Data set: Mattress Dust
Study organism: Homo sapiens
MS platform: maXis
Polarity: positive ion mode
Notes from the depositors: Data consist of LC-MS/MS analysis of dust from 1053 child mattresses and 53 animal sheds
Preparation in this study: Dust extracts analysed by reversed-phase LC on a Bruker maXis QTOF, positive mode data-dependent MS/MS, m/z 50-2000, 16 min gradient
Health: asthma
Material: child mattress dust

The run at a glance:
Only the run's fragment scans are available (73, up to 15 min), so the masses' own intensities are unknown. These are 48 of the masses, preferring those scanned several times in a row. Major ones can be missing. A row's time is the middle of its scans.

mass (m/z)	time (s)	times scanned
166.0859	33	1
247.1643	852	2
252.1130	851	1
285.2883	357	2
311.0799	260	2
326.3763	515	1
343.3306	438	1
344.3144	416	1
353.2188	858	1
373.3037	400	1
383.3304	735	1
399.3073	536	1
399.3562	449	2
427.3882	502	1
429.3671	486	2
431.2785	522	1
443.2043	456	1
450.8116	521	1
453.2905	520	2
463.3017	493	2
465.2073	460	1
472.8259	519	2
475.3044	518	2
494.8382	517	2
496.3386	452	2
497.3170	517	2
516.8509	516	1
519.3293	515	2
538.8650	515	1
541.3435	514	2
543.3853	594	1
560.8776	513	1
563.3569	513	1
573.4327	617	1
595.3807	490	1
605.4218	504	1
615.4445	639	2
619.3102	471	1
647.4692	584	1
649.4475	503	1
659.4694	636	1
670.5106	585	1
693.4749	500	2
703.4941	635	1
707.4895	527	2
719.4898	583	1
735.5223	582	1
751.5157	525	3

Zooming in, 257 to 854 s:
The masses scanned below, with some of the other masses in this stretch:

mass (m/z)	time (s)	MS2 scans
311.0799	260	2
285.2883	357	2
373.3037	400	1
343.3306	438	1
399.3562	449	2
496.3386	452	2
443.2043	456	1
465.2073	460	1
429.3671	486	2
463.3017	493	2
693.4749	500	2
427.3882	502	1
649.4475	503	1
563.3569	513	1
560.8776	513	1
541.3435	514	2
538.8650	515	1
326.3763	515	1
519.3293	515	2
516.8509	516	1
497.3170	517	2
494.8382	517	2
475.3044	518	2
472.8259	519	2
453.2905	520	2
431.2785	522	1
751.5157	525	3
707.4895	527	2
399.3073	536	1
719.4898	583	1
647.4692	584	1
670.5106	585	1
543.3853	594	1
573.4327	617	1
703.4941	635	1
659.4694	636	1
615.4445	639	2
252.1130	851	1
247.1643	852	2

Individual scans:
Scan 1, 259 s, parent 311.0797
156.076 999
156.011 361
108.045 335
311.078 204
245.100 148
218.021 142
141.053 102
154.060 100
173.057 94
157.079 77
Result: [M+H]+ of C12H14N4O4S, probably Sulfadimethoxine, COc1cc(NS(=O)(=O)c2ccc(N)cc2)nc(OC)n1. Class: Benzene and substituted derivatives.
Peak formulas, by exact mass: 108.045: C6H6NO+ | 154.060: C6H8N3O2+ from *Nc1cc(OC)nc(OC)n1 | 156.011: C6H6NO2S+ from *S(=O)(=O)c1ccc(N)cc1 | 156.076: C6H10N3O2+ from *Nc1cc(OC)nc(OC)n1 | 311.078: C12H15N4O4S+ (precursor)
Structure candidates for C12H14N4O4S [M+H]+, most likely first: Sulfadimethoxine, COc1cc(NS(=O)(=O)c2ccc(N)cc2)nc(OC)n1, p=0.78 | sulphamoprine, COc1cc(OC)nc(NS(=O)(=O)c2ccc(N)cc2)n1, p=0.09 | Sulfadoxine, COc1ncnc(NS(=O)(=O)c2ccc(N)cc2)c1OC, p=0.05 | other, p=0.08

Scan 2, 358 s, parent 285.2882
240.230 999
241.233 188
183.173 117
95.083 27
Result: Likely N-[3-(Dimethylamino)propyl]dodecanamide, CCCCCCCCCCCC(=O)NCCCN(C)C or a close isomer (C17H36N2O, [M+H]+).
Peak formulas, by exact mass: 183.173: C12H23O+ (C5H14N2 lost) | 240.230: C15H30NO+ (C2H7N lost)

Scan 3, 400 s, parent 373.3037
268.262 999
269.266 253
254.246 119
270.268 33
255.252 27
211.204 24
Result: Ion formula probably C20H41N2O4+. A better scan would help confirm this.
Peak formulas, by exact mass: 254.246: C16H32NO+ (C4H9NO3 lost) | 268.262: C17H34NO+ (C3H7NO3 lost)
Structure candidates for C20H40N2O4 [M+H]+, most likely first: CCCCCCCCCCCCCC(=O)NCCN(CCO)CC(=O)O, p=0.24 | other, p=0.76

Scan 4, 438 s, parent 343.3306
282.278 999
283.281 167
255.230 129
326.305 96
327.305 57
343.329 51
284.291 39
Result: Likely formula C20H42N2O2 ([M+H]+, ion C20H43N2O2+).
Peak formulas, by exact mass: 255.230: C16H31O2+ (C4H12N2 lost) | 282.278: C18H36NO+ (C2H7NO lost) | 326.305: C20H40NO2+ (NH3 lost) | 343.329: C20H43N2O2+ (precursor)

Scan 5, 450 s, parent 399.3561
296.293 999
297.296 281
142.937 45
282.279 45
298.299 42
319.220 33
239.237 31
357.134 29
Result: Likely pendecamaine, CCCCCCCCCCCCCCCC(=O)NCCC[N+](C)(C)CC(=O)[O-] or a close isomer (C23H46N2O3, [M+H]+).
Peak formulas, by exact mass: 282.279: C18H36NO+ (C5H11NO2 lost) | 296.293: C19H38NO+ (C4H9NO2 lost)

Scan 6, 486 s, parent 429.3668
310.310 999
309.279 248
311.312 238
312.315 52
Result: Likely CCCCCCCCCCCCCCCCCC(=O)NCCN(CCO)CC(=O)O or a close isomer (C24H48N2O4, [M+H]+). Class: Carboxylic acids and derivatives.
Peak formulas, by exact mass: 309.279: C20H37O2+ (C4H12N2O2 lost) | 310.310: C20H40NO+ (C4H9NO3 lost)

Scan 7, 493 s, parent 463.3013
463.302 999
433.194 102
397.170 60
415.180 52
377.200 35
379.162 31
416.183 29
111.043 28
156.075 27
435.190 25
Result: Ion formula probably C25H44NaO6+. Another ion of the same compound would help confirm this.

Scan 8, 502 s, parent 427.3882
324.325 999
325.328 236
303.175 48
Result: Tentatively carboxymethyl-dimethyl-[3-(octadecanoylamino)propyl]azanium, CCCCCCCCCCCCCCCCCC(=O)NCCC[N+](C)(C)CC(=O)[O-] or a related isomer (C25H50N2O3, [M+H]+).
Peak formulas, by exact mass: 324.325: C21H42NO+ (C4H9NO2 lost)

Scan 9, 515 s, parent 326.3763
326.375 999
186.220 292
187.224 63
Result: Didecyl-dimethylammonium, CCCCCCCCCC[N+](C)(C)CCCCCCCCCC or a close isomer (C22H48N, [M]+). Class: Organonitrogen compounds.
Peak formulas, by exact mass: 186.220: C12H28N+ (C10H20 lost) | 326.375: C22H48N+ (precursor)

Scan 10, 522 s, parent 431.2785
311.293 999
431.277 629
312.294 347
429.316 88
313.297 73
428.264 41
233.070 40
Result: Composition C26H39O5+; not identified further. A better scan would help confirm this.

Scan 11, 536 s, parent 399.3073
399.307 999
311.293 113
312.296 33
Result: Tentatively 2-[2-[2-(2-tridecan-7-yloxyethoxy)ethoxy]ethoxy]ethanol, CCCCCCC(CCCCCC)OCCOCCOCCOCCO or a related isomer (C21H44O5, [M+Na]+). Class: Organooxygen compounds. Another ion of the same compound would help confirm this.
Peak formulas, by exact mass: 311.293: C20H39O2+ | 399.307: C21H44NaO5+ (precursor)

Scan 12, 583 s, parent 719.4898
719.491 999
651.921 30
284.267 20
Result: Composition C36H72NaO12+; not identified further. Another ion of the same compound would help confirm this.

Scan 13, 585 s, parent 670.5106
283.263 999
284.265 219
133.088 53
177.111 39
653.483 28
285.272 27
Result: Likely CCCCCCCCCCCCCCCC(=O)OCCOCCOCCOCCOCCOCCOCCOCCOCCO or a close isomer (C34H68O11, [M+NH4]+). Class: Fatty Acyls.
Peak formulas, by exact mass: 133.088: C6H13O3+ | 283.263: C18H35O2+

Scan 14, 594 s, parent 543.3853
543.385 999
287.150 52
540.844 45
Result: Tentatively CCCCCCCCCCCCCCCC(=O)OCCOCCOCCOCCOCCOCCO or a related isomer (C28H56O8, [M+Na]+). Class: Fatty Acyls. Another ion of the same compound would help confirm this.
Peak formulas, by exact mass: 287.150: C14H23O6+ | 543.385: C28H56NaO8+ (precursor)

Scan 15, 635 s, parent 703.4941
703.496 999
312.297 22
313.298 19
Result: Composition C36H72NaO11+; not identified further. Another ion of the same compound would help confirm this.

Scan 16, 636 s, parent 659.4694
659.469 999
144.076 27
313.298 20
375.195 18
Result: Likely formula C34H68O10 ([M+Na]+, ion C34H68NaO10+). A better scan would help confirm this.
Peak formulas, by exact mass: 375.195: C16H32NaO8+ | 659.469: C34H68NaO10+ (precursor)
Structure candidates for C34H68O10 [M+Na]+, most likely first: CCCCCCCCCCCCCCCCCC(=O)OCCOCCOCCOCCOCCOCCOCCOCCO, p=0.35 | CC(C)CCCCCCCCCCCCCCC(=O)OCCOCCOCCOCCOCCOCCOCCOCCO, p=0.08 | other, p=0.57

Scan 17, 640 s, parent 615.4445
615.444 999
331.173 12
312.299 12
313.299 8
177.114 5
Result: Likely formula C32H64O9 ([M+Na]+, ion C32H64NaO9+). Another ion of the same compound would help confirm this.

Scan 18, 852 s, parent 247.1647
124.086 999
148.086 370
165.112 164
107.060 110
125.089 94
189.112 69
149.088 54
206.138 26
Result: Ion formula probably C12H19N6+.
Peak formulas, by exact mass: 107.060: C6H7N2+ (C6H12N4 lost) | 124.086: C6H10N3+ (C6H9N3 lost) | 148.086: C8H10N3+ (C4H9N3 lost) | 165.112: C8H13N4+ (C4H6N2 lost) | 189.112: C10H13N4+ (C2H6N2 lost)

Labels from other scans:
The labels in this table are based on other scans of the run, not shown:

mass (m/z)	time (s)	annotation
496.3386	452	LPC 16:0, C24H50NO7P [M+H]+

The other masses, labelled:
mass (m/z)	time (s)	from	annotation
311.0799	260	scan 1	likely Sulfadimethoxine, C12H14N4O4S [M+H]+, often an added standard
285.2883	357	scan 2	likely N-[3-(Dimethylamino)propyl]dodecanamide or an isomer, C17H36N2O [M+H]+, usually a lab contaminant
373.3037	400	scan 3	tentatively C20H41N2O4+
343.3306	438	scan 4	probably C20H42N2O2 [M+H]+
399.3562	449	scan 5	likely pendecamaine or an isomer, C23H46N2O3 [M+H]+, usually a lab contaminant
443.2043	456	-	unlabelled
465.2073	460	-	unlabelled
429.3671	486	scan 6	likely CCCCCCCCCCCCCCCCCC(=O)NCCN(CCO)CC(=O)O or an isomer, C24H48N2O4 [M+H]+, usually a lab contaminant
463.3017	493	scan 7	tentatively C25H44NaO6+
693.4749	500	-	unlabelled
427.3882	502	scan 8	tentatively carboxymethyl-dimethyl-[3-(octadecanoylamino)propyl]azanium or an isomer, C25H50N2O3 [M+H]+, usually a lab contaminant
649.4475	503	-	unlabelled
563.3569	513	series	likely an ethoxylated polymer, in a series with steps of C2H4O
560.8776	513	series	likely an ethoxylated polymer, in a series with steps of C2H4O
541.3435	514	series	likely an ethoxylated polymer, in a series with steps of C2H4O
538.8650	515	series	likely an ethoxylated polymer, in a series with steps of C2H4O
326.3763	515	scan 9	Didecyl-dimethylammonium or an isomer, C22H48N [M]+, usually a lab contaminant
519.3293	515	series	likely an ethoxylated polymer, in a series with steps of C2H4O
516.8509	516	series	likely an ethoxylated polymer, in a series with steps of C2H4O
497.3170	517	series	likely an ethoxylated polymer, in a series with steps of C2H4O
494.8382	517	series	likely an ethoxylated polymer, in a series with steps of C2H4O
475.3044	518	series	likely an ethoxylated polymer, in a series with steps of C2H4O
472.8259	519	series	likely an ethoxylated polymer, in a series with steps of C2H4O
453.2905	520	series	likely an ethoxylated polymer, in a series with steps of C2H4O
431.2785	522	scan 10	probably C26H39O5+, in a PEG-type series, so probably a contaminant
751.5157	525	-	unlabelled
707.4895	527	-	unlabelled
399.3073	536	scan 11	tentatively 2-[2-[2-(2-tridecan-7-yloxyethoxy)ethoxy]ethoxy]ethanol or an isomer, C21H44O5 [M+Na]+, usually a lab contaminant
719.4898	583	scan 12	probably C36H72NaO12+
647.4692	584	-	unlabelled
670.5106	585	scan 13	likely CCCCCCCCCCCCCCCC(=O)OCCOCCOCCOCCOCCOCCOCCOCCOCCO or an isomer, C34H68O11 [M+NH4]+, usually a lab contaminant
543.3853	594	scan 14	tentatively CCCCCCCCCCCCCCCC(=O)OCCOCCOCCOCCOCCOCCO or an isomer, C28H56O8 [M+Na]+, usually a lab contaminant
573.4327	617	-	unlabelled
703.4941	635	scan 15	probably C36H72NaO11+
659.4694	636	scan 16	probably C34H68O10 [M+Na]+
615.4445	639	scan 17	probably C32H64O9 [M+Na]+
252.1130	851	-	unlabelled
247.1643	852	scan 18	tentatively C12H19N6+